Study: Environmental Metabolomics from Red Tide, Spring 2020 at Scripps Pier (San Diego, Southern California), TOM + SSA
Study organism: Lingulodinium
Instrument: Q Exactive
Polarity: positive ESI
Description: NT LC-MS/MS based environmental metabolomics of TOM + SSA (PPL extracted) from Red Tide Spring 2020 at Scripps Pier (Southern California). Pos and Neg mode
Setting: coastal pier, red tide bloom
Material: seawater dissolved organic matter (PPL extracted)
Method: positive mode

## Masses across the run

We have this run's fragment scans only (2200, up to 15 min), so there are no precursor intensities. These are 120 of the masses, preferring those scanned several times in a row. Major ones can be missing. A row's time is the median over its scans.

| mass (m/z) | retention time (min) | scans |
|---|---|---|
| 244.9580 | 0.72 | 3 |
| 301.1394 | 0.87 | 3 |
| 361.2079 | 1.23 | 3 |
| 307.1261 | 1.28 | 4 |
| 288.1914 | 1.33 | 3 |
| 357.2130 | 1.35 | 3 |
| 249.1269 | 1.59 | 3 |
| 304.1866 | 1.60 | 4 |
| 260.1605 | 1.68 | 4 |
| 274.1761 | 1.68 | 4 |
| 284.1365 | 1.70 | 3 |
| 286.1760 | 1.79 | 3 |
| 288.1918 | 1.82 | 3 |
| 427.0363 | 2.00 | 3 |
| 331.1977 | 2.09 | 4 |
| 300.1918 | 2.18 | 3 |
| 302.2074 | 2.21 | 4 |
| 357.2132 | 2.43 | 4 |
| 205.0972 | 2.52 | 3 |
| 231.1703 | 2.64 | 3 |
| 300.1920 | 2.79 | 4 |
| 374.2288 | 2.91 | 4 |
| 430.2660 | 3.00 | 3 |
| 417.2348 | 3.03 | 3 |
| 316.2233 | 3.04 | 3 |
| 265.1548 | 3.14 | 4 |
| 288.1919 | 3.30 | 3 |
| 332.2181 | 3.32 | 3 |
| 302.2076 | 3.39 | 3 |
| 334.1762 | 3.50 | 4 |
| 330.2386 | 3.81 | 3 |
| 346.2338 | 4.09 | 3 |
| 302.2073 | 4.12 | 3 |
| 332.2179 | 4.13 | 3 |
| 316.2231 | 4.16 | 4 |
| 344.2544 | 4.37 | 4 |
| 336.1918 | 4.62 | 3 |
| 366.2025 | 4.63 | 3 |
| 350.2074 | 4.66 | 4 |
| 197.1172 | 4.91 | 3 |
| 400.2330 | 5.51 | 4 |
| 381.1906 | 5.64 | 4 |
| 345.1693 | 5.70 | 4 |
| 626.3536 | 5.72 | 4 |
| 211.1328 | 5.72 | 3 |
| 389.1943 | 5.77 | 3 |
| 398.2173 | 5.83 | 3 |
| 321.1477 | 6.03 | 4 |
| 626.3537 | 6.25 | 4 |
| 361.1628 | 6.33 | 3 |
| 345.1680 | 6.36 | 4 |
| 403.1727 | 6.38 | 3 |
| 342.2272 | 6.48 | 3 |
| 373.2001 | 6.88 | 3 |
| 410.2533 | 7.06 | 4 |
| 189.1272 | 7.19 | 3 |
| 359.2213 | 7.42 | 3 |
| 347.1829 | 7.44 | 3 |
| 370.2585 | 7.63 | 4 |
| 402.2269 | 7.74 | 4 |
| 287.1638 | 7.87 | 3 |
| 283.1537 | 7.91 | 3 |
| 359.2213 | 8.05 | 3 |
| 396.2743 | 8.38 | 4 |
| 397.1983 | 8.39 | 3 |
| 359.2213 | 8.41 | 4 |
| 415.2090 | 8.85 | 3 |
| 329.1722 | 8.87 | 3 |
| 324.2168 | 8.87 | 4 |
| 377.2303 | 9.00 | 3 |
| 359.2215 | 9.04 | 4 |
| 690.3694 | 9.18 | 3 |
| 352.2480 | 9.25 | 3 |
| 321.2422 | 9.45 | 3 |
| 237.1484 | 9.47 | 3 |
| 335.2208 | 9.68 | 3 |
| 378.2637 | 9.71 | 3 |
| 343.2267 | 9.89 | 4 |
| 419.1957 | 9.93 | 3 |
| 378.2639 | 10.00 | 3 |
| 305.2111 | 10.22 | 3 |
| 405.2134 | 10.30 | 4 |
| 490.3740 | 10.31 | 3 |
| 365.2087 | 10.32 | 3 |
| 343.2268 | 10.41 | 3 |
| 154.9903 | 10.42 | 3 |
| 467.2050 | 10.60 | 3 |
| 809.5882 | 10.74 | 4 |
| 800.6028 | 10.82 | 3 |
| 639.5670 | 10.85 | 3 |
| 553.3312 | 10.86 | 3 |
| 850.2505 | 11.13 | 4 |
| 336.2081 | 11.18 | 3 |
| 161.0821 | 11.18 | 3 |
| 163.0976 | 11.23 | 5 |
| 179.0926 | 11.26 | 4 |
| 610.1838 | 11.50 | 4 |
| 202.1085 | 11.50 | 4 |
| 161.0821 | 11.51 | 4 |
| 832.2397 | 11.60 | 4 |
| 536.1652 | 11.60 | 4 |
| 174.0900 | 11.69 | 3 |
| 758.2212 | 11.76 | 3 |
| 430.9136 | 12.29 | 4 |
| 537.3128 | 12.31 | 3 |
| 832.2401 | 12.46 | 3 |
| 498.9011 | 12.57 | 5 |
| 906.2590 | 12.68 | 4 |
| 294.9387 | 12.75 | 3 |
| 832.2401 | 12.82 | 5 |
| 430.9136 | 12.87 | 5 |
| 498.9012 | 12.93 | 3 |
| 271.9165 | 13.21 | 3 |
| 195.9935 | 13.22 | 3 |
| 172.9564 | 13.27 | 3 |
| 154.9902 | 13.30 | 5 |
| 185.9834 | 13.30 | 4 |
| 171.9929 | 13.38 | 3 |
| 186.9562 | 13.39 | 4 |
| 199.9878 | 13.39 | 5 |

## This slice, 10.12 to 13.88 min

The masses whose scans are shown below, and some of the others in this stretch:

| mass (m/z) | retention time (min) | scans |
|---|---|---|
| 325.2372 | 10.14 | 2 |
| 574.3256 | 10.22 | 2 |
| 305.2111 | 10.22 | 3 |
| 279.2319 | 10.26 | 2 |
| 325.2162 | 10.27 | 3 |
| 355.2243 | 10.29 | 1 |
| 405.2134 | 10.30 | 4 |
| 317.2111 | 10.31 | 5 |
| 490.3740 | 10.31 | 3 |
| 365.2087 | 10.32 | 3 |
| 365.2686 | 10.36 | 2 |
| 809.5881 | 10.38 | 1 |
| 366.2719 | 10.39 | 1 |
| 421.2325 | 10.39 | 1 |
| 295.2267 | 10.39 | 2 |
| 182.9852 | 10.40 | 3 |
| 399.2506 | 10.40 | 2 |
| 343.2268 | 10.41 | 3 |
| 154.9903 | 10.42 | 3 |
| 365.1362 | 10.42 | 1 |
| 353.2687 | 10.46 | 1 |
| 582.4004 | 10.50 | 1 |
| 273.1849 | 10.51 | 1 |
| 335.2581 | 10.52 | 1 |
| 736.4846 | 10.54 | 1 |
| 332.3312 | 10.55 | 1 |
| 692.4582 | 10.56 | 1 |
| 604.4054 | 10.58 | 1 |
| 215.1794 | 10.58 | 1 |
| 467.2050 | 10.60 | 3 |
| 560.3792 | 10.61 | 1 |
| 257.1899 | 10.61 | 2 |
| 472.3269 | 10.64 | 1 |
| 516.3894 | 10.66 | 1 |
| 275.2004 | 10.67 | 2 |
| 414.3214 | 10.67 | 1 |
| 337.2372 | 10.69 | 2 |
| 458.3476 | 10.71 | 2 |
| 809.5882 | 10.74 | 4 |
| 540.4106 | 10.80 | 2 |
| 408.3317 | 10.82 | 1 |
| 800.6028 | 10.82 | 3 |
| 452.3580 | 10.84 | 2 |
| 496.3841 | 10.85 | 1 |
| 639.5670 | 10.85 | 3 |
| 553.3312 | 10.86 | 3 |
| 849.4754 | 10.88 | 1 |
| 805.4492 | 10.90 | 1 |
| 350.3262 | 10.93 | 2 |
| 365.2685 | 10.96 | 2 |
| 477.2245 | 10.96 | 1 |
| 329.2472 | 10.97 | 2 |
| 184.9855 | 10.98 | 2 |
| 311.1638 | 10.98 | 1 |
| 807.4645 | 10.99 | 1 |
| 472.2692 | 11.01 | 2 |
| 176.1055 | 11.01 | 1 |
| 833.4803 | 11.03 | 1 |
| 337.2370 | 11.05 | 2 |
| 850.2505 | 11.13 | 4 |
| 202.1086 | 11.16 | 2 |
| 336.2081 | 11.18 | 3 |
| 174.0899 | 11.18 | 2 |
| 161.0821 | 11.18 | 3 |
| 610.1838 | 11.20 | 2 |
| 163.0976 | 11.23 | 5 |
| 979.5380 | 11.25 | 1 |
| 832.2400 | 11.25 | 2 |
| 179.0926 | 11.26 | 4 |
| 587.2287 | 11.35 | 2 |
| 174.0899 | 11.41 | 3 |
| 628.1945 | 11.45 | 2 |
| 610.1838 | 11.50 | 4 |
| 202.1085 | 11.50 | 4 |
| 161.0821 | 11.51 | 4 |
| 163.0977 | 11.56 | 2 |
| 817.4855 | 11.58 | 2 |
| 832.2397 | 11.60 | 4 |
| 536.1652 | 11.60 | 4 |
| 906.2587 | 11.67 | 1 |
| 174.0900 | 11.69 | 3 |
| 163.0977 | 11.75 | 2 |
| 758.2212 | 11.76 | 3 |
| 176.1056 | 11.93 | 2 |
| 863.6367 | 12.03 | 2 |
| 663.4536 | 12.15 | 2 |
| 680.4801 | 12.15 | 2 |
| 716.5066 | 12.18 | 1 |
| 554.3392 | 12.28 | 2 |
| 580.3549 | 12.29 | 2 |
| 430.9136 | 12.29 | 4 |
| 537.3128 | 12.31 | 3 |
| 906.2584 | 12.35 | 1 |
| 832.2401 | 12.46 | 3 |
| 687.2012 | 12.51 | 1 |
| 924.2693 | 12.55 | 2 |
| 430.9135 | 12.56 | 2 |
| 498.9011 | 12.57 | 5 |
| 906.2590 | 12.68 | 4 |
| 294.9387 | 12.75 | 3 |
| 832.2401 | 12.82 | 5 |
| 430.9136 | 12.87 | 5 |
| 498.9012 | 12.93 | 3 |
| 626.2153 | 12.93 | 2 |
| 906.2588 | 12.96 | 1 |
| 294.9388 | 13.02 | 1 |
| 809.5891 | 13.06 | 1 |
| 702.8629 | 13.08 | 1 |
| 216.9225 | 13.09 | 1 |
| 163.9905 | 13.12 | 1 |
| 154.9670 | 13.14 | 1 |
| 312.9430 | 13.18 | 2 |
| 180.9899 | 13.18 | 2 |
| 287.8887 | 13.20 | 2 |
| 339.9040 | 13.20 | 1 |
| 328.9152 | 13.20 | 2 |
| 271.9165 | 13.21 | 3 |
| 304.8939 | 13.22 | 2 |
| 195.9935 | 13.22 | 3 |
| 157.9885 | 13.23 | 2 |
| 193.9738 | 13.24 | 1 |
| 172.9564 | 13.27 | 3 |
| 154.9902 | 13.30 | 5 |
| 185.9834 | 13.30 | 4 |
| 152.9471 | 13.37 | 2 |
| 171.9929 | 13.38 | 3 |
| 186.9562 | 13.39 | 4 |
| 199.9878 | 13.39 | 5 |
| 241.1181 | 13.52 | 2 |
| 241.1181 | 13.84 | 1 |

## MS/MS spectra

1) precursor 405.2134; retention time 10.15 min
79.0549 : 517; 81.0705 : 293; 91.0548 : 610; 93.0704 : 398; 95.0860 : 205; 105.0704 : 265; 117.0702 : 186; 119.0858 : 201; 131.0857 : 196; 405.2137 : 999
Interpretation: By mass alone: 131.0857 C10H11+, 119.0858 C9H11+, 117.0702 C9H9+, 105.0704 C8H9+, 95.0860 C7H11+, 93.0704 C7H9+, 91.0548 C7H7+.

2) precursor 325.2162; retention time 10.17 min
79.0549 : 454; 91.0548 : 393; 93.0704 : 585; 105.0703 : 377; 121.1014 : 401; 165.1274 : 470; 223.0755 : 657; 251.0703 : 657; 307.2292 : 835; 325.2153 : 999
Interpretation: Ion formula C22H29O2+; adduct and structure open. (p = 0.99).
Peak formulas, by exact mass:
- 325.2153 = C22H29O2+ (precursor)
- 165.1274 = C11H17O+ (loss of C11H12O)
- 121.1014 = C9H13+
- 105.0703 = C8H9+
- 93.0704 = C7H9+
- 91.0548 = C7H7+
- 79.0549 = C6H7+

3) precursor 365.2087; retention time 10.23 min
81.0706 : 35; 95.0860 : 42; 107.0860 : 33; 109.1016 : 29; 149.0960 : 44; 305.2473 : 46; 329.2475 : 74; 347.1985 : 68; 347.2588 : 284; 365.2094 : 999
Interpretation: Ion formula C22H30NaO3+; adduct and structure open. Another ion of the same compound would help confirm this.

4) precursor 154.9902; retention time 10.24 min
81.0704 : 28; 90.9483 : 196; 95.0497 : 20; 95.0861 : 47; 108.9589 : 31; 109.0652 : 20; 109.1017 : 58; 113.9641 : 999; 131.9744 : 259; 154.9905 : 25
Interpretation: Reads as iron adduct ion (FeC4H7N2O+). (p = 0.92)

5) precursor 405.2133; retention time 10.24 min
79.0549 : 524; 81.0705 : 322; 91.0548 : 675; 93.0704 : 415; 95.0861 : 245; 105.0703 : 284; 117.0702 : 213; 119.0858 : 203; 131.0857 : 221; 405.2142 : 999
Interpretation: By mass alone: 131.0857 C10H11+, 119.0858 C9H11+, 117.0702 C9H9+, 105.0703 C8H9+, 95.0861 C7H11+, 93.0704 C7H9+, 91.0548 C7H7+.

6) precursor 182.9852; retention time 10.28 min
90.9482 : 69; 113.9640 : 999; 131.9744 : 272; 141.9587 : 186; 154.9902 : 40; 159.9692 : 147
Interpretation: Reads as inorganic or metal-containing ion. (p = 0.80)

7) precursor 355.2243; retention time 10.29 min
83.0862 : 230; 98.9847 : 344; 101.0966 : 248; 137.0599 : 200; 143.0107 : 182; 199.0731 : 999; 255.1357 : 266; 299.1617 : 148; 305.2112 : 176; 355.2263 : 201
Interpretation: C16H36O6P+; most likely C16H35O6P as [M+H]+. No structure assigned. (p = 0.95). Likely class: Organic phosphoric acids and derivatives.
Possible structures for C16H35O6P [M+H]+ (probability):
- CCCCOCCOP(=O)(OCCCC)OCCOCCCC (in silico), p=0.22
- other, p=0.78
Peak formulas, by exact mass:
- 355.2263 = C16H36O6P+ (precursor)
- 299.1617 = C12H28O6P+ (loss of C4H8)
- 255.1357 = C10H24O5P+ (loss of C6H12O)
- 199.0731 = C6H16O5P+ (loss of C10H20O)
- 143.0107 = C2H8O5P+
- 137.0599 = C8H9O2+
- 101.0966 = C6H13O+
- 98.9847 = H4O4P+
- 83.0862 = C6H11+

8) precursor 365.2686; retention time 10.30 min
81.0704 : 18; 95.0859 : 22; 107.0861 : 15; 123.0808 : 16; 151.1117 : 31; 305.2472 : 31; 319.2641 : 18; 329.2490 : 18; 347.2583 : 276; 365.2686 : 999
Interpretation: C22H37O4+; most likely C22H36O4 as [M+H]+. No structure assigned. (p = 0.76).
Peak formulas, by exact mass:
- 365.2686 = C22H37O4+ (precursor)
- 347.2583 = C22H35O3+ (loss of H2O)
- 319.2641 = C21H35O2+ (loss of CH2O2)
- 305.2472 = C20H33O2+ (loss of C2H4O2)
- 151.1117 = C10H15O+
- 123.0808 = C8H11O+
- 107.0861 = C8H11+
- 95.0859 = C7H11+
- 81.0704 = C6H9+

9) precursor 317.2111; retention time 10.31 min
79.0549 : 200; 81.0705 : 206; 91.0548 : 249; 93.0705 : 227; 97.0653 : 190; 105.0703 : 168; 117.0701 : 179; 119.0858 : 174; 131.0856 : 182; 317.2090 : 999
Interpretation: By mass alone: 131.0856 C10H11+, 119.0858 C9H11+, 117.0701 C9H9+, 105.0703 C8H9+, 97.0653 C6H9O+, 93.0705 C7H9+, 91.0548 C7H7+.

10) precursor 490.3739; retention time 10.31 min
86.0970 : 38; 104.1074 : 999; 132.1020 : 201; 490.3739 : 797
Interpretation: [M+H]+ of C26H51NO7; probably LDGCC 16:0, CCCCCCCCCCCCCCCC(=O)OCC(O)COC(OCC[N+](C)(C)C)C(=O)[O-] or a near isomer. (p = 0.84).
Peak formulas, by exact mass:
- 490.3739 = C26H52NO7+ (precursor)
- 132.1020 = C6H14NO2+
- 104.1074 = C5H14NO+

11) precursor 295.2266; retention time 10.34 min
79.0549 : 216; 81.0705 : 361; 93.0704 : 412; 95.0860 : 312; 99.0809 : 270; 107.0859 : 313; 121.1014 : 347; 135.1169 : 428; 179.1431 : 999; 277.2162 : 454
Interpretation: Lipid FA 18:3;O (C18H30O3, [M+H]+), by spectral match. Compound class: fatty acid.
Peak formulas, by exact mass:
- 277.2162 = C18H29O2+ (loss of H2O)
- 179.1431 = C12H19O+ (loss of C6H12O2)
- 135.1169 = C10H15+ (loss of C8H16O3)
- 121.1014 = C9H13+ (loss of C9H18O3)
- 107.0859 = C8H11+ (loss of C10H20O3)
- 99.0809 = C6H11O+ (loss of C12H20O2)
- 95.0860 = C7H11+
- 93.0704 = C7H9+
- 81.0705 = C6H9+
- 79.0549 = C6H7+

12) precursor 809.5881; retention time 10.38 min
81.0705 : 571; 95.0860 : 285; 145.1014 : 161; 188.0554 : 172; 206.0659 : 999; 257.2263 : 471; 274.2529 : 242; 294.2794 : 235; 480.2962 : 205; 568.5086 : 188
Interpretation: By mass alone: 145.1014 C11H13+, 95.0860 C7H11+.

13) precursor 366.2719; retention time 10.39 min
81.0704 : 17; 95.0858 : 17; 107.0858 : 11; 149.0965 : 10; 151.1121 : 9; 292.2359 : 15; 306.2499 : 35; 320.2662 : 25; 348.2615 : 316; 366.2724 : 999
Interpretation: Ion formula C22H37O4+; adduct and structure open. What was isolated is the M+1 isotope of that ion.

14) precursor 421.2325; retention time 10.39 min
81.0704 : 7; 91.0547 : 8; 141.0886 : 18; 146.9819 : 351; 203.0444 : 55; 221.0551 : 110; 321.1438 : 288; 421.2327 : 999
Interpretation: C18H39NaO7P+; most likely C18H39O7P as [M+Na]+. No structure assigned. (p = 1.00). Likely class: Organic phosphoric acids and derivatives.
Possible structures for C18H39O7P [M+Na]+ (probability):
- Tri(butoxyethyl)phosphate, CCCCOCCOP(=O)(OCCOCCCC)OCCOCCCC, p=0.17
- other, p=0.83
Peak formulas, by exact mass:
- 421.2327 = C18H39NaO7P+ (precursor)
- 321.1438 = C12H27NaO6P+ (loss of C6H12O)
- 221.0551 = C6H15NaO5P+
- 203.0444 = C6H13NaO4P+
- 146.9819 = C2H5NaO4P+
- 141.0886 = C6H14NaO2+

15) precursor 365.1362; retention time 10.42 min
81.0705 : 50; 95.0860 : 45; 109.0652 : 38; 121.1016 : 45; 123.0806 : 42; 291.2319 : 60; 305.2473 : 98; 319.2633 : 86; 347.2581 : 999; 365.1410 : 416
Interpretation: Tentative composition C20H22NaO5+. This scan alone may not settle the call.

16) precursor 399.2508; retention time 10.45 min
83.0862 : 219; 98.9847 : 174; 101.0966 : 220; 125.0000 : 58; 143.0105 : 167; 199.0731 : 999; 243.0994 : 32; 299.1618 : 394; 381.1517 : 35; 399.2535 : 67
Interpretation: Comes out with scan 14, and the two masses fit one molecule, C18H39O7P, as [M+Na]+ there and [M+H]+ here. [M+H]+ of Tri(butoxyethyl)phosphate (C18H39O7P); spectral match. CCCCOCCOP(=O)(OCCOCCCC)OCCOCCCC. (Organic phosphoric acids and derivatives).
Peak formulas, by exact mass:
- 399.2535 = C18H40O7P+ (precursor)
- 299.1618 = C12H28O6P+ (loss of C6H12O)
- 243.0994 = C8H20O6P+ (loss of C10H20O)
- 199.0731 = C6H16O5P+
- 143.0105 = C2H8O5P+
- 125.0000 = C2H6O4P+
- 101.0966 = C6H13O+
- 98.9847 = H4O4P+
- 83.0862 = C6H11+

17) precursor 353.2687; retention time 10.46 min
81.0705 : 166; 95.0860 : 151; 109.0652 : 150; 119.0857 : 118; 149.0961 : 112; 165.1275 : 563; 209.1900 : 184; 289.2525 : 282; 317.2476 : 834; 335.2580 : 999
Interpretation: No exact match. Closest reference: FA 18:2;O ([M+H]+ 297.2424), shifted by +56.0262 (+C3H4O). So [M+H]+ of C21H36O4. The formula is firmer than the structure.
Peak formulas, by exact mass:
- 335.2580 = C21H35O3+ (loss of H2O)
- 317.2476 = C21H33O2+ (loss of 2 H2O)
- 289.2525 = C20H33O+ (loss of CH2O2 + H2O)
- 165.1275 = C11H17O+ (loss of C10H20O3)
- 149.0961 = C10H13O+
- 119.0857 = C9H11+
- 95.0860 = C7H11+
- 81.0705 = C6H9+

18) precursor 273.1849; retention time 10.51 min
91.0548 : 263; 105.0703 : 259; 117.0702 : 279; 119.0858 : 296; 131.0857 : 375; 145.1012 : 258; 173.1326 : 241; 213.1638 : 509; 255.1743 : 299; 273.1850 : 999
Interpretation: Ion formula C18H25O2+; adduct and structure open. (p = 1.00).
Peak formulas, by exact mass:
- 273.1850 = C18H25O2+ (precursor)
- 255.1743 = C18H23O+ (loss of H2O)
- 213.1638 = C16H21+ (loss of C2H4O2)
- 173.1326 = C13H17+ (loss of C5H8O2)
- 145.1012 = C11H13+ (loss of C7H12O2)
- 131.0857 = C10H11+ (loss of C8H14O2)
- 119.0858 = C9H11+ (loss of C9H14O2)
- 117.0702 = C9H9+ (loss of C9H16O2)
- 105.0703 = C8H9+ (loss of C10H16O2)
- 91.0548 = C7H7+ (loss of C11H18O2)

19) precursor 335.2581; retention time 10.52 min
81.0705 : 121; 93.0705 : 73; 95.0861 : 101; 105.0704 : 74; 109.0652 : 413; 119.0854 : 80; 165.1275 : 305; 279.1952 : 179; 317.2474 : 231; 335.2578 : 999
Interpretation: Elutes with scan 17, and the two masses fit one molecule, C21H36O4, as [M+H]+ there and [M+H-H2O]+ here. That would make the ion C21H35O3+.
Peak formulas, by exact mass:
- 335.2578 = C21H35O3+ (precursor)
- 317.2474 = C21H33O2+ (loss of H2O)
- 279.1952 = C17H27O3+ (loss of C4H8)
- 165.1275 = C11H17O+ (loss of C10H18O2)
- 119.0854 = C9H11+
- 109.0652 = C7H9O+
- 105.0704 = C8H9+
- 95.0861 = C7H11+
- 93.0705 = C7H9+
- 81.0705 = C6H9+

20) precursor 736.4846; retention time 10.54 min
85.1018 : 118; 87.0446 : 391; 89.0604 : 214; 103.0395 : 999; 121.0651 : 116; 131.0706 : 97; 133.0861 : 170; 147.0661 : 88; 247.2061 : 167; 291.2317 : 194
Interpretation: C37H70NO13+; most likely C37H66O13 as [M+NH4]+. No structure assigned. (p = 0.97). Likely class: Phenol ethers.
Possible structures for C37H66O13 [M+NH4]+ (probability):
- CCCCCCCCCc1ccc(OCCOCCOCCOCCOCCOCCOCCOCCOCCOCCOCC(=O)O)cc1, p=0.45
- CCC(C)CCC(CC)c1ccc(OCCOCCOCCOCCOCCOCCOCCOCCOCCOCCOCC(=O)O)cc1, p=0.07
- other, p=0.48
Peak formulas, by exact mass:
- 291.2317 = C19H31O2+
- 247.2061 = C17H27O+
- 147.0661 = C6H11O4+
- 133.0861 = C6H13O3+
- 131.0706 = C6H11O3+
- 121.0651 = C8H9O+
- 103.0395 = C4H7O3+
- 89.0604 = C4H9O2+
- 87.0446 = C4H7O2+
- 85.1018 = C6H13+

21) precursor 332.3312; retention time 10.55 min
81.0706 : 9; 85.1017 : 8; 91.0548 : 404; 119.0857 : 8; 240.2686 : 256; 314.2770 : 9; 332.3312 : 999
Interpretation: Ion formula C23H42N+; adduct and structure open. (p = 1.00). Likely class: Benzene and substituted derivatives.
Peak formulas, by exact mass:
- 332.3312 = C23H42N+ (precursor)
- 240.2686 = C16H34N+ (loss of C7H8)
- 91.0548 = C7H7+

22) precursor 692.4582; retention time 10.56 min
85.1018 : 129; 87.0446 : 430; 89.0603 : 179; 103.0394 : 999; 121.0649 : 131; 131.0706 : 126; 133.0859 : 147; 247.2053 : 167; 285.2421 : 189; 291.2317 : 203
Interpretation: [M+NH4]+ of C35H62O12; a weak lead is CCCCCCCCCc1ccc(OCCOCCOCCOCCOCCOCCOCCOCCOCCOCC(=O)O)cc1 or something close to it. (p = 0.52).
Possible structures for C35H62O12 [M+NH4]+ (probability):
- CCCCCCCCCc1ccc(OCCOCCOCCOCCOCCOCCOCCOCCOCCOCC(=O)O)cc1, p=0.27
- CCC(C)CCC(CC)c1ccc(OCCOCCOCCOCCOCCOCCOCCOCCOCCOCC(=O)O)cc1, p=0.03
- other, p=0.70
Peak formulas, by exact mass:
- 291.2317 = C19H31O2+
- 285.2421 = C17H33O3+
- 247.2053 = C17H27O+
- 133.0859 = C6H13O3+
- 131.0706 = C6H11O3+
- 121.0649 = C8H9O+
- 103.0394 = C4H7O3+
- 89.0603 = C4H9O2+
- 87.0446 = C4H7O2+
- 85.1018 = C6H13+

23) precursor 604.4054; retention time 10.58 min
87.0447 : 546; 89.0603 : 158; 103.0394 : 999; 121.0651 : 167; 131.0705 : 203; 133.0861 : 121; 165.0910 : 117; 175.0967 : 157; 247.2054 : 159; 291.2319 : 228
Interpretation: [M+NH4]+ of C31H54O10; a weak lead is CCCCCCCCCc1ccc(OCCOCCOCCOCCOCCOCCOCCOCC(=O)O)cc1 or something close to it. (p = 0.53). Likely class: Phenol ethers.
Possible structures for C31H54O10 [M+NH4]+ (probability):
- CCCCCCCCCc1ccc(OCCOCCOCCOCCOCCOCCOCCOCC(=O)O)cc1, p=0.39
- CCC(C)CCC(CC)c1ccc(OCCOCCOCCOCCOCCOCCOCCOCC(=O)O)cc1, p=0.05
- CCCCCCC(C)(C)c1ccc(OCCOCCOCCOCCOCCOCCOCCOCC(=O)O)cc1 (in silico), p=0.03
- other, p=0.53
Peak formulas, by exact mass:
- 291.2319 = C19H31O2+
- 247.2054 = C17H27O+
- 175.0967 = C8H15O4+
- 165.0910 = C10H13O2+
- 133.0861 = C6H13O3+
- 131.0705 = C6H11O3+
- 121.0651 = C8H9O+
- 103.0394 = C4H7O3+
- 89.0603 = C4H9O2+
- 87.0447 = C4H7O2+

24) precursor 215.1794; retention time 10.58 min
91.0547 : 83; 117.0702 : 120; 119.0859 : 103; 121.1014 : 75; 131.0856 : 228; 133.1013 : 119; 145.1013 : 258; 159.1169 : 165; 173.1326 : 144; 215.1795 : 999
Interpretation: Ion formula C16H23+; adduct and structure open. (p = 1.00).
Peak formulas, by exact mass:
- 215.1795 = C16H23+ (precursor)
- 173.1326 = C13H17+ (loss of C3H6)
- 159.1169 = C12H15+ (loss of C4H8)
- 145.1013 = C11H13+ (loss of C5H10)
- 133.1013 = C10H13+ (loss of C6H10)
- 131.0856 = C10H11+ (loss of C6H12)
- 121.1014 = C9H13+ (loss of C7H10)
- 119.0859 = C9H11+ (loss of C7H12)
- 117.0702 = C9H9+ (loss of C7H14)
- 91.0547 = C7H7+ (loss of C9H16)

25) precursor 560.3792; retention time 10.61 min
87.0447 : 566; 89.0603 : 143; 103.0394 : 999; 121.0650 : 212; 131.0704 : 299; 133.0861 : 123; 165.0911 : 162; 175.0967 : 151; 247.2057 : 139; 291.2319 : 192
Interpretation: [M+NH4]+ of C29H50O9; a weak lead is CCCCCCCCCc1ccc(OCCOCCOCCOCCOCCOCCOCC(=O)O)cc1 or something close to it. (p = 0.52).
Possible structures for C29H50O9 [M+NH4]+ (probability):
- CCCCCCCCCc1ccc(OCCOCCOCCOCCOCCOCCOCC(=O)O)cc1, p=0.36
- CCC(C)CCC(CC)c1ccc(OCCOCCOCCOCCOCCOCCOCC(=O)O)cc1, p=0.08
- other, p=0.56
Peak formulas, by exact mass:
- 291.2319 = C19H31O2+
- 247.2057 = C17H27O+
- 175.0967 = C8H15O4+
- 165.0911 = C10H13O2+
- 133.0861 = C6H13O3+
- 131.0704 = C6H11O3+
- 121.0650 = C8H9O+
- 103.0394 = C4H7O3+
- 89.0603 = C4H9O2+
- 87.0447 = C4H7O2+

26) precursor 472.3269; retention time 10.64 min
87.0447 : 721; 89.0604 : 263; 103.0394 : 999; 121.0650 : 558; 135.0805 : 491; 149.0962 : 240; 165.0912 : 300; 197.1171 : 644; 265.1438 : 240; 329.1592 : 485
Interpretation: [M+NH4]+ of C25H42O7; a weak lead is CCCCCCCCCc1ccc(OCCOCCOCCOCCOCC(=O)O)cc1 or something close to it. (p = 0.52).
Possible structures for C25H42O7 [M+NH4]+ (probability):
- CCCCCCCCCc1ccc(OCCOCCOCCOCCOCC(=O)O)cc1, p=0.21
- CCC(C)CCC(CC)c1ccc(OCCOCCOCCOCCOCC(=O)O)cc1, p=0.09
- CCCCCCC(C)(C)c1ccc(OCCOCCOCCOCCOCC(=O)O)cc1 (in silico), p=0.05
- other, p=0.65
Peak formulas, by exact mass:
- 329.1592 = C16H25O7+ (loss of C9H21N)
- 197.1171 = C11H17O3+
- 165.0912 = C10H13O2+
- 149.0962 = C10H13O+
- 135.0805 = C9H11O+
- 121.0650 = C8H9O+
- 103.0394 = C4H7O3+
- 87.0447 = C4H7O2+

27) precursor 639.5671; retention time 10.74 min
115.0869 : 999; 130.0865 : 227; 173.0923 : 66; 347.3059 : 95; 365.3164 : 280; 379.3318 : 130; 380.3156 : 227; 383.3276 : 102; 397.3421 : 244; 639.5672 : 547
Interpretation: [M+H]+ of C38H74N2O5; a weak lead is 5-amino-2-(7-icosanoyloxytridecanoylamino)pentanoic acid, CCCCCCCCCCCCCCCCCCCC(=O)OC(CCCCCC)CCCCCC(=O)NC(CCCN)C(=O)O or something close to it. (p = 0.52). Likely class: Carboxylic acids and derivatives.
Peak formulas, by exact mass:
- 639.5672 = C38H75N2O5+ (precursor)
- 397.3421 = C23H45N2O3+
- 383.3276 = C22H43N2O3+
- 380.3156 = C23H42NO3+
- 379.3318 = C23H43N2O2+
- 365.3164 = C22H41N2O2+
- 347.3059 = C22H39N2O+
- 173.0923 = C7H13N2O3+
- 130.0865 = C6H12NO2+
- 115.0869 = C5H11N2O+

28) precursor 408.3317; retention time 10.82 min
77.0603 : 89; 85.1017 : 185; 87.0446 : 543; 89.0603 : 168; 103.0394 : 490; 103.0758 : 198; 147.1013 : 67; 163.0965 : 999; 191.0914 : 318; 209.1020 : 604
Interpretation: [M+NH4]+ of C21H42O6; a weak lead is 2-[2-[2-(2-tridecoxyethoxy)ethoxy]ethoxy]acetic acid, CCCCCCCCCCCCCOCCOCCOCCOCC(=O)O or something close to it. (p = 0.52).
Peak formulas, by exact mass:
- 209.1020 = C8H17O6+ (loss of C13H29N)
- 191.0914 = C8H15O5+
- 163.0965 = C7H15O4+
- 147.1013 = C7H15O3+
- 103.0758 = C5H11O2+
- 103.0394 = C4H7O3+
- 87.0446 = C4H7O2+
- 85.1017 = C6H13+
- 77.0603 = C3H9O2+

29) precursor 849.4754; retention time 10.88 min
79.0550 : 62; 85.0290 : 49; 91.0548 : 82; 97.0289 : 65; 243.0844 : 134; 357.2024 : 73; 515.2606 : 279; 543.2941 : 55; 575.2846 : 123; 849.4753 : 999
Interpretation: By mass alone: 97.0289 C5H5O2+, 91.0548 C7H7+, 85.0290 C4H5O2+.

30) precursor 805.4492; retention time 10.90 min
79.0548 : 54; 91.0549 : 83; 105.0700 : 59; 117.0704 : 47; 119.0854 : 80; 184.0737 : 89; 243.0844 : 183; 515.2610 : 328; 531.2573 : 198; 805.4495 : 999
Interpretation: By mass alone: 119.0854 C9H11+, 117.0704 C9H9+, 105.0700 C8H9+, 79.0548 C6H7+.

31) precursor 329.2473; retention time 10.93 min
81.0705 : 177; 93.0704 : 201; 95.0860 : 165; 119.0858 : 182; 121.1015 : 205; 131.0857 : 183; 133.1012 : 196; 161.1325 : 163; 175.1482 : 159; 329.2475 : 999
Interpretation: Ion formula C22H33O2+; adduct and structure open. (p = 1.00).
Peak formulas, by exact mass:
- 329.2475 = C22H33O2+ (precursor)
- 175.1482 = C13H19+ (loss of C9H14O2)
- 161.1325 = C12H17+ (loss of C10H16O2)
- 133.1012 = C10H13+ (loss of C12H20O2)
- 131.0857 = C10H11+ (loss of C12H22O2)
- 121.1015 = C9H13+
- 119.0858 = C9H11+
- 95.0860 = C7H11+
- 93.0704 = C7H9+
- 81.0705 = C6H9+

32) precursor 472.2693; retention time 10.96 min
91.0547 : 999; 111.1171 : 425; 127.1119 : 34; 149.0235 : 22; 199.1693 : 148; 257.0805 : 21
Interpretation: Ion formula C27H38NO6+; adduct and structure open. (p = 1.00). Likely class: Benzene and substituted derivatives.
Peak formulas, by exact mass:
- 199.1693 = C12H23O2+
- 111.1171 = C8H15+
- 91.0547 = C7H7+

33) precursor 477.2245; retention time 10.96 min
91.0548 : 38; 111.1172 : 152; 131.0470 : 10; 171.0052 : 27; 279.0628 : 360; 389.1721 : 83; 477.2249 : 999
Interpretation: [M+Na]+ of C27H34O6; a weak lead is CC(C)C(=O)OCC(C)(C)C(OC(=O)c1ccccc1C(=O)OCc1ccccc1)C(C)C or something close to it. (p = 0.55). Likely class: Benzene and substituted derivatives.
Peak formulas, by exact mass:
- 477.2249 = C27H34NaO6+ (precursor)
- 389.1721 = C23H26NaO4+ (loss of C4H8O2)
- 279.0628 = C15H12NaO4+ (loss of C12H22O2)
- 111.1172 = C8H15+
- 91.0548 = C7H7+

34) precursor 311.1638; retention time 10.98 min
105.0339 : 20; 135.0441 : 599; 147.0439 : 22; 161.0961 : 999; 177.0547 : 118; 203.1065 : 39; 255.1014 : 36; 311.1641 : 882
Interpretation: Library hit: Avobenzone; C20H22O3; [M+H]+; COc1ccc(C(=O)CC(=O)c2ccc(C(C)(C)C)cc2)cc1. Compound class: Phenylpropanoids and polyketides > Linear 1,3-diarylpropanoids.
Peak formulas, by exact mass:
- 311.1641 = C20H23O3+ (precursor)
- 255.1014 = C16H15O3+ (loss of C4H8)
- 203.1065 = C13H15O2+ (loss of C7H8O)
- 177.0547 = C10H9O3+ (loss of C10H14)
- 161.0961 = C11H13O+ (loss of C9H10O2)
- 147.0439 = C9H7O2+ (loss of C11H16O)
- 135.0441 = C8H7O2+ methylenedioxybenzyl or methoxybenzoyl
- 105.0339 = C7H5O+ benzoyl

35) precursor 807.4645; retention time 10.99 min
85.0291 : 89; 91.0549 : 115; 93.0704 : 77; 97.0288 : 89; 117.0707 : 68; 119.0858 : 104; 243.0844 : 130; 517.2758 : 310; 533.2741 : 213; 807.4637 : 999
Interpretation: By mass alone: 119.0858 C9H11+, 97.0288 C5H5O2+, 93.0704 C7H9+.

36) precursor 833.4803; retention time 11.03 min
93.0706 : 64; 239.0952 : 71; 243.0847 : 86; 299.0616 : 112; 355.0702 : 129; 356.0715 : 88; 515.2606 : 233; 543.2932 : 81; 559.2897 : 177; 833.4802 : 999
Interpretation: Unknown.

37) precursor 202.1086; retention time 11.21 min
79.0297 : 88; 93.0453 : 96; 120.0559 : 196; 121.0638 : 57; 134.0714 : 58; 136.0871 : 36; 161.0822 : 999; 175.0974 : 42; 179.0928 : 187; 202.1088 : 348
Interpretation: Ion formula C10H12N5+; adduct and structure open. (p = 0.99).
Peak formulas, by exact mass:
- 202.1088 = C10H12N5+ (precursor)
- 175.0974 = C9H11N4+ (loss of HCN)
- 161.0822 = C8H9N4+ (loss of C2H3N)
- 134.0714 = C7H8N3+ (loss of C3H4N2)
- 120.0559 = C6H6N3+ (loss of C4H6N2)
- 93.0453 = C5H5N2+ (loss of C5H7N3)
- 79.0297 = C4H3N2+ (loss of C6H9N3)

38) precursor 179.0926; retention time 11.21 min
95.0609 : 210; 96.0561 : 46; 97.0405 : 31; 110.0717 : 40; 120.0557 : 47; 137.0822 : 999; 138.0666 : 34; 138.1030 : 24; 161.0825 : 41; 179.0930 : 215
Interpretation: Ion formula C8H11N4O+; adduct and structure open. (p = 1.00).
Peak formulas, by exact mass:
- 179.0930 = C8H11N4O+ (precursor)
- 161.0825 = C8H9N4+ (loss of H2O)
- 137.0822 = C6H9N4+ (loss of C2H2O)
- 120.0557 = C6H6N3+ (loss of C2H5NO)
- 96.0561 = C4H6N3+ (loss of C4H5NO)
- 95.0609 = C5H7N2+ (loss of C3H4N2O)

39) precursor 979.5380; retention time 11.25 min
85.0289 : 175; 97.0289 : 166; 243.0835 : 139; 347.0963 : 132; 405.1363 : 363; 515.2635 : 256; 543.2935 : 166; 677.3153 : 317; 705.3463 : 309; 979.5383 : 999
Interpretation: By mass alone: 97.0289 C5H5O2+, 85.0289 C4H5O2+.

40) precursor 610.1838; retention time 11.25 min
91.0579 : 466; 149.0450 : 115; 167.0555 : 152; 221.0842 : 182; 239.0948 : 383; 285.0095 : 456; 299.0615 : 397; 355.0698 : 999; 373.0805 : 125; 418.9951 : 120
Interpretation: Reads as siloxane background ion. (p = 0.95)

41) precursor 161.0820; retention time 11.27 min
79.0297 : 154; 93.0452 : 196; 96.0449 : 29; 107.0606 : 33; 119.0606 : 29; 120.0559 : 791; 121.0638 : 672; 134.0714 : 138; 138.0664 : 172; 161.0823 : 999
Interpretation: Ion formula C8H9N4+; adduct and structure open. (p = 1.00).
Peak formulas, by exact mass:
- 161.0823 = C8H9N4+ (precursor)
- 134.0714 = C7H8N3+ (loss of HCN)
- 121.0638 = C6H7N3+•
- 120.0559 = C6H6N3+ (loss of C2H3N)
- 107.0606 = C6H7N2+ (loss of C2H2N2)
- 93.0452 = C5H5N2+ (loss of C3H4N2)
- 79.0297 = C4H3N2+ (loss of C4H6N2)

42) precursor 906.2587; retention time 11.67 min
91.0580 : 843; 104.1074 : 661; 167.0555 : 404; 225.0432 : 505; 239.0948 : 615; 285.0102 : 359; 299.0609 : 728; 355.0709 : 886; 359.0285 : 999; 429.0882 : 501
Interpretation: By mass alone: 104.1074 C5H14NO+.

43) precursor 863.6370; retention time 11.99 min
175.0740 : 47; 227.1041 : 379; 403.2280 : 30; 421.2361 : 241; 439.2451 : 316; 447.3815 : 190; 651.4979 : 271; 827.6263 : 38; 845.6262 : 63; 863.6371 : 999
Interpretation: Tentative composition C52H88NaO8+. (p = 0.71).
Peak formulas, by exact mass:
- 863.6371 = C52H88NaO8+ (precursor)
- 845.6262 = C52H86NaO7+ (loss of H2O)
- 447.3815 = C27H52NaO3+
- 439.2451 = C25H36NaO5+
- 421.2361 = C25H34NaO4+
- 403.2280 = C27H31O3+
- 227.1041 = C13H16NaO2+
- 175.0740 = C9H12NaO2+

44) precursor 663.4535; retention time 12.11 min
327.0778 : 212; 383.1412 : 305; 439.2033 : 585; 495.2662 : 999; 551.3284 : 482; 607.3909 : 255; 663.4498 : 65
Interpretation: C42H63O4P, seen as [M+H]+. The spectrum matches Tris(2,4-di-tert-butylphenyl)phosphate, CC(C)(C)c1ccc(OP(=O)(Oc2ccc(C(C)(C)C)cc2C(C)(C)C)Oc2ccc(C(C)(C)C)cc2C(C)(C)C)c(C(C)(C)C)c1 (MSI level 2). Class: Organic acids and derivatives > Organic phosphoric acids and derivatives.
Peak formulas, by exact mass:
- 663.4498 = C42H64O4P+ (precursor)
- 607.3909 = C38H56O4P+ (loss of C4H8)
- 551.3284 = C34H48O4P+ (loss of C8H16)
- 495.2662 = C30H40O4P+ (loss of C12H24)
- 439.2033 = C26H32O4P+
- 383.1412 = C22H24O4P+

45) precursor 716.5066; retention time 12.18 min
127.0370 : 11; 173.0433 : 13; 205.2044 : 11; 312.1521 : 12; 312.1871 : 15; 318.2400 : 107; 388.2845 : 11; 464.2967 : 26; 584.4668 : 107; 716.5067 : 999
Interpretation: Tentative composition C40H71NNaO8+. Another ion of the same compound would help confirm this. (p = 0.81).
Peak formulas, by exact mass:
- 716.5067 = C40H71NNaO8+ (precursor)
- 584.4668 = C35H63NNaO4+ (loss of C5H8O4)
- 388.2845 = C24H38NO3+
- 318.2400 = C18H33NNaO2+
- 312.1871 = C24H24+•
- 312.1521 = C23H20O+•
- 127.0370 = C4H8NaO3+

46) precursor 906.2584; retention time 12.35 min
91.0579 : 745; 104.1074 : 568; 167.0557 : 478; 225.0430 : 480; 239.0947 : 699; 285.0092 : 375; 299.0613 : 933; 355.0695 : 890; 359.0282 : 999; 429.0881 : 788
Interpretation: By mass alone: 104.1074 C5H14NO+.

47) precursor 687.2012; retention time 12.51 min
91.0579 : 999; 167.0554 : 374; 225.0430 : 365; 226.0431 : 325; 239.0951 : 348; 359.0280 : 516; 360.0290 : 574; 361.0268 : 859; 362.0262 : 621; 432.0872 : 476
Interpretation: No annotation.

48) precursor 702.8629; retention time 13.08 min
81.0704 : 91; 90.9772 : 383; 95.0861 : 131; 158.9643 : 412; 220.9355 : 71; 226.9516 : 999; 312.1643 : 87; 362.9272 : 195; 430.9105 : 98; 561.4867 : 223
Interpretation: By mass alone: 95.0861 C7H11+, 81.0704 C6H9+.

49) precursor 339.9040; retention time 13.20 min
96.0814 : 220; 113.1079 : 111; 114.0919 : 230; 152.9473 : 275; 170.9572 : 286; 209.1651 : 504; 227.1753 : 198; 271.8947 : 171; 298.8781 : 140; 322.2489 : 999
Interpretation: Reads as inorganic or metal-containing ion. This scan alone may not settle the call. (p = 0.78)

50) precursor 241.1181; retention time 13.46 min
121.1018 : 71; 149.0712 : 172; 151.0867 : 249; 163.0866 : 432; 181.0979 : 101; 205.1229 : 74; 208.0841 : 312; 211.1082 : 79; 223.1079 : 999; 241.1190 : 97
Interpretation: C11H17N2O4+; most likely C11H16N2O4 as [M+H]+. No structure assigned. (p = 0.99).
Peak formulas, by exact mass:
- 241.1190 = C11H17N2O4+ (precursor)
- 223.1079 = C11H15N2O3+ (loss of H2O)
- 211.1082 = C10H15N2O3+ (loss of CH2O)
- 208.0841 = C10H12N2O3+•
- 181.0979 = C9H13N2O2+ (loss of C2H4O2)
- 163.0866 = C9H11N2O+ (loss of C2H6O3)
- 151.0867 = C8H11N2O+ (loss of C3H6O3)
- 149.0712 = C8H9N2O+ (loss of C3H8O3)
- 121.1018 = C9H13+ (loss of C2H4N2O4)

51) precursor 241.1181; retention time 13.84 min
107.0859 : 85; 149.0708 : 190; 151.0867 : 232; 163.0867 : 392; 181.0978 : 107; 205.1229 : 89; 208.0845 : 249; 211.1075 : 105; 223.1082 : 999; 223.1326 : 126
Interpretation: C11H17N2O4+; most likely C11H16N2O4 as [M+H]+. No structure assigned. (p = 0.99).
Peak formulas, by exact mass:
- 223.1082 = C11H15N2O3+ (loss of H2O)
- 211.1075 = C10H15N2O3+ (loss of CH2O)
- 208.0845 = C10H12N2O3+•
- 181.0978 = C9H13N2O2+ (loss of C2H4O2)
- 163.0867 = C9H11N2O+ (loss of C2H6O3)
- 151.0867 = C8H11N2O+ (loss of C3H6O3)
- 149.0708 = C8H9N2O+ (loss of C3H8O3)
- 107.0859 = C8H11+ (loss of C3H6N2O4)

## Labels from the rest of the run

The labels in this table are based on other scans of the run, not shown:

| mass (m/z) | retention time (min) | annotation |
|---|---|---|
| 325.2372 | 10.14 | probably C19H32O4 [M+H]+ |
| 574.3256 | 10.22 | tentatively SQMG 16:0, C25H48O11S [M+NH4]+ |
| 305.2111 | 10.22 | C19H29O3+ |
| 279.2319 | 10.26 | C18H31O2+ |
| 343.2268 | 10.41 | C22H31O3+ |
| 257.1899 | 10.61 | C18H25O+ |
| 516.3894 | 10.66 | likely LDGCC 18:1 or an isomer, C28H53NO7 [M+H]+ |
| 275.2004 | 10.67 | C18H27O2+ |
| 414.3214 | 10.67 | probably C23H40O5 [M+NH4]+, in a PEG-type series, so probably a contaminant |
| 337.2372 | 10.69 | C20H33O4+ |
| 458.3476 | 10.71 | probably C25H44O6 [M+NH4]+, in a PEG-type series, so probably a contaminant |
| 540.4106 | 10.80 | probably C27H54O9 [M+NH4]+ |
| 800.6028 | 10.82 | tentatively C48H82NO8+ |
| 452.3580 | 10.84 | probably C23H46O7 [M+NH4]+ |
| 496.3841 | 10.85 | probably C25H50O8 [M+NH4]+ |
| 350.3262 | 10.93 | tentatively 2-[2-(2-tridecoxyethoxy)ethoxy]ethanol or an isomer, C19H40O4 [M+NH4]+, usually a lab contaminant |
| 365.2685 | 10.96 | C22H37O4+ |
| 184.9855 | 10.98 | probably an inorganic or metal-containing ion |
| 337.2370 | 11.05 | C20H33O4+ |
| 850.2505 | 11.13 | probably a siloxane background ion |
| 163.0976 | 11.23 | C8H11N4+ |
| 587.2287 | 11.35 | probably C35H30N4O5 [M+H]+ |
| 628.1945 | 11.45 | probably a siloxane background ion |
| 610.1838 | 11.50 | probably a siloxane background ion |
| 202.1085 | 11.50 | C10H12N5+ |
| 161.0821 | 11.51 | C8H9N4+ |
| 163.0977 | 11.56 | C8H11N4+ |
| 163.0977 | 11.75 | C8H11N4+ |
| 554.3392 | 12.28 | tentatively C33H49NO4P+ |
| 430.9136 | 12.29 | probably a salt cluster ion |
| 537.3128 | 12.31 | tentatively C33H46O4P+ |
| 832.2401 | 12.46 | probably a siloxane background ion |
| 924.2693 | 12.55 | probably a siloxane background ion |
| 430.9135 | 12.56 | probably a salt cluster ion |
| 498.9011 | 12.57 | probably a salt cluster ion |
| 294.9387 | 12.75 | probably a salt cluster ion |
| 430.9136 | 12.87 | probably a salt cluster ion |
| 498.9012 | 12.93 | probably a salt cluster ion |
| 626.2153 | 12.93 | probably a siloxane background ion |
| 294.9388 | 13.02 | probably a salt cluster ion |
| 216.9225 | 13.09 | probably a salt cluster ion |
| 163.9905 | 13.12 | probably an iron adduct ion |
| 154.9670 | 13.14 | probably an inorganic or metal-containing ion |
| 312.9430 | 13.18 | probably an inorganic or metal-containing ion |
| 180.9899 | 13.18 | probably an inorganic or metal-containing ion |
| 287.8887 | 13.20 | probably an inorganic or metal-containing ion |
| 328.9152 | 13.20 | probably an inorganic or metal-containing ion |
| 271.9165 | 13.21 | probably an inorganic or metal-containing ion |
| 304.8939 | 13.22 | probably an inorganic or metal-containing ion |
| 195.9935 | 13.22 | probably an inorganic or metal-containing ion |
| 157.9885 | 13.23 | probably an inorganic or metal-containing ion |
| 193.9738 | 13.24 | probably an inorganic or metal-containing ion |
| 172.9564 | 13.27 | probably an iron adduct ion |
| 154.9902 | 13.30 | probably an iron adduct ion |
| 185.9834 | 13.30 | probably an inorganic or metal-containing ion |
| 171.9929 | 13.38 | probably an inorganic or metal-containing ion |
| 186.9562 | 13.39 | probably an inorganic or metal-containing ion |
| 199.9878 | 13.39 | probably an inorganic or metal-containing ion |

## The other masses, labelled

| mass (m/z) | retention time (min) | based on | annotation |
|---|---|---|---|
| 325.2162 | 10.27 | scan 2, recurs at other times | C22H29O2+ (perhaps background, or a peak's tail) |
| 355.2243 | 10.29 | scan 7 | probably C16H35O6P [M+H]+ |
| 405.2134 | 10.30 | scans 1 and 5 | no label |
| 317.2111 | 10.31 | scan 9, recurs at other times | no label (perhaps background, or a peak's tail) |
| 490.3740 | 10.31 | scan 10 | likely LDGCC 16:0 or an isomer, C26H51NO7 [M+H]+ |
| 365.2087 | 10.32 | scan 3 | probably C22H30NaO3+ |
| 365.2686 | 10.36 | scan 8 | probably C22H36O4 [M+H]+ |
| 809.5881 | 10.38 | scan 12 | no label |
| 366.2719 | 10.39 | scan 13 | perhaps an isotope peak of C22H37O4+ |
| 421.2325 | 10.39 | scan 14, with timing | probably [M+Na]+ of the molecule that gives 399.2506 (putatively Tri(butoxyethyl)phosphate), usually a lab contaminant |
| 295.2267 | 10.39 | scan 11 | putatively FA 18:3;O, C18H30O3 [M+H]+ |
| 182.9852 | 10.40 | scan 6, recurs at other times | probably an inorganic or metal-containing ion (perhaps background, or a peak's tail) |
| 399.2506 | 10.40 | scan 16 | putatively Tri(butoxyethyl)phosphate, C18H39O7P [M+H]+, usually a lab contaminant |
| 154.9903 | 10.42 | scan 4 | probably an iron adduct ion |
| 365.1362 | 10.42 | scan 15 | tentatively C20H22NaO5+ |
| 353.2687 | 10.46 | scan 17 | probably C21H36O4 [M+H]+ |
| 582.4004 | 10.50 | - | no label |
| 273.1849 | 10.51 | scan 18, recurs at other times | C18H25O2+ (perhaps background, or a peak's tail) |
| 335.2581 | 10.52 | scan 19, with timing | probably [M+H-H2O]+ of the molecule that gives 353.2687 (C21H36O4) |
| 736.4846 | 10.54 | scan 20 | probably C37H66O13 [M+NH4]+, in a PEG-type series, so probably a contaminant |
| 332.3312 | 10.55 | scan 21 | C23H42N+ |
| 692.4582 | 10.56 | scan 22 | tentatively CCCCCCCCCc1ccc(OCCOCCOCCOCCOCCOCCOCCOCCOCCOCC(=O)O)cc1 or an isomer, C35H62O12 [M+NH4]+, usually a lab contaminant |
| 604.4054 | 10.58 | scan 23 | tentatively CCCCCCCCCc1ccc(OCCOCCOCCOCCOCCOCCOCCOCC(=O)O)cc1 or an isomer, C31H54O10 [M+NH4]+, usually a lab contaminant |
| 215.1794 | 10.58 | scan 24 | C16H23+ |
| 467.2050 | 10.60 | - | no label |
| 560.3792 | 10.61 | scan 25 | tentatively CCCCCCCCCc1ccc(OCCOCCOCCOCCOCCOCCOCC(=O)O)cc1 or an isomer, C29H50O9 [M+NH4]+, usually a lab contaminant |
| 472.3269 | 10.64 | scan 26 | tentatively CCCCCCCCCc1ccc(OCCOCCOCCOCCOCC(=O)O)cc1 or an isomer, C25H42O7 [M+NH4]+, usually a lab contaminant |
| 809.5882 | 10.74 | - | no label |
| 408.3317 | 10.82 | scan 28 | tentatively 2-[2-[2-(2-tridecoxyethoxy)ethoxy]ethoxy]acetic acid or an isomer, C21H42O6 [M+NH4]+, usually a lab contaminant |
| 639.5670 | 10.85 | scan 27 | tentatively 5-amino-2-(7-icosanoyloxytridecanoylamino)pentanoic acid or an isomer, C38H74N2O5 [M+H]+ |
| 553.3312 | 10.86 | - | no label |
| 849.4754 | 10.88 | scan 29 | no label |
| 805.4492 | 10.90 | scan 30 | no label |
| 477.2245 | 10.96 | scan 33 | tentatively CC(C)C(=O)OCC(C)(C)C(OC(=O)c1ccccc1C(=O)OCc1ccccc1)C(C)C or an isomer, C27H34O6 [M+Na]+, usually a lab contaminant |
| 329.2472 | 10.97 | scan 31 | C22H33O2+ |
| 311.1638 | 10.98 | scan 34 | putatively Avobenzone, C20H22O3 [M+H]+ |
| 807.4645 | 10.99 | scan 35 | no label |
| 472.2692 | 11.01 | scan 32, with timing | probably [M+NH4]+ of the molecule that gives 477.2245 (C27H34O6), usually a lab contaminant |
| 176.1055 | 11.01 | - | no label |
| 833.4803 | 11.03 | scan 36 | no label |
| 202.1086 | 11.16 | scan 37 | C10H12N5+ |
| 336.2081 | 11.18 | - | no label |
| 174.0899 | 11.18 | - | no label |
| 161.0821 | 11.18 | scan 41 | C8H9N4+ |
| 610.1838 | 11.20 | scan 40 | probably a siloxane background ion |
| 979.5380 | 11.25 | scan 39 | no label |
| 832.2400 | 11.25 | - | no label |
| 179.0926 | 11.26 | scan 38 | C8H11N4O+ |
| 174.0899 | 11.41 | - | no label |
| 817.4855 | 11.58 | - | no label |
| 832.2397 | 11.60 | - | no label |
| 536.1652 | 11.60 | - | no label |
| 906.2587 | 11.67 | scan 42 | no label |
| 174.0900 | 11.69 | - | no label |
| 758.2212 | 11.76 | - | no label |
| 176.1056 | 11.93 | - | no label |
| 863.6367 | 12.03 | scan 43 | tentatively C52H88NaO8+ |
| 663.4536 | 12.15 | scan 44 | putatively Tris(2,4-di-tert-butylphenyl)phosphate, C42H63O4P [M+H]+, usually a lab contaminant |
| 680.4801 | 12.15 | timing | probably [M+NH4]+ of the molecule that gives 663.4536 (putatively Tris(2,4-di-tert-butylphenyl)phosphate), usually a lab contaminant |
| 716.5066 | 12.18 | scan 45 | tentatively C40H71NNaO8+ |
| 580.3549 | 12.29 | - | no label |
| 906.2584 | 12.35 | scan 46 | no label |
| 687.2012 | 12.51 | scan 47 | no label |
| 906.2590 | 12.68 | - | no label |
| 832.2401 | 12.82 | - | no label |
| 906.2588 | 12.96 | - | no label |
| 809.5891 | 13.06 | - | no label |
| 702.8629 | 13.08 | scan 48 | no label |
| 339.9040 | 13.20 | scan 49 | probably an inorganic or metal-containing ion |
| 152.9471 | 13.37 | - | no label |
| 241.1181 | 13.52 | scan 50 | probably C11H16N2O4 [M+H]+ |
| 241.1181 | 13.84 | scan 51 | probably C11H16N2O4 [M+H]+ |

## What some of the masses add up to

- At 10.40 min, 2 masses probably come from one molecule, putatively Tri(butoxyethyl)phosphate (C18H39O7P), usually a lab contaminant: 399.2506 [M+H]+ and 421.2325 [M+Na]+.
- At 10.46 min, 2 masses probably come from one molecule, C21H36O4: 353.2687 [M+H]+ and 335.2581 [M+H-H2O]+.
- At 10.96 min, 2 masses probably come from one molecule, tentatively CC(C)C(=O)OCC(C)(C)C(OC(=O)c1ccccc1C(=O)OCc1ccccc1)C(C)C or an isomer (C27H34O6), usually a lab contaminant: 477.2245 [M+Na]+ and 472.2692 [M+NH4]+.
- At 12.15 min, 2 masses probably come from one molecule, putatively Tris(2,4-di-tert-butylphenyl)phosphate (C42H63O4P), usually a lab contaminant: 663.4536 [M+H]+ and 680.4801 [M+NH4]+.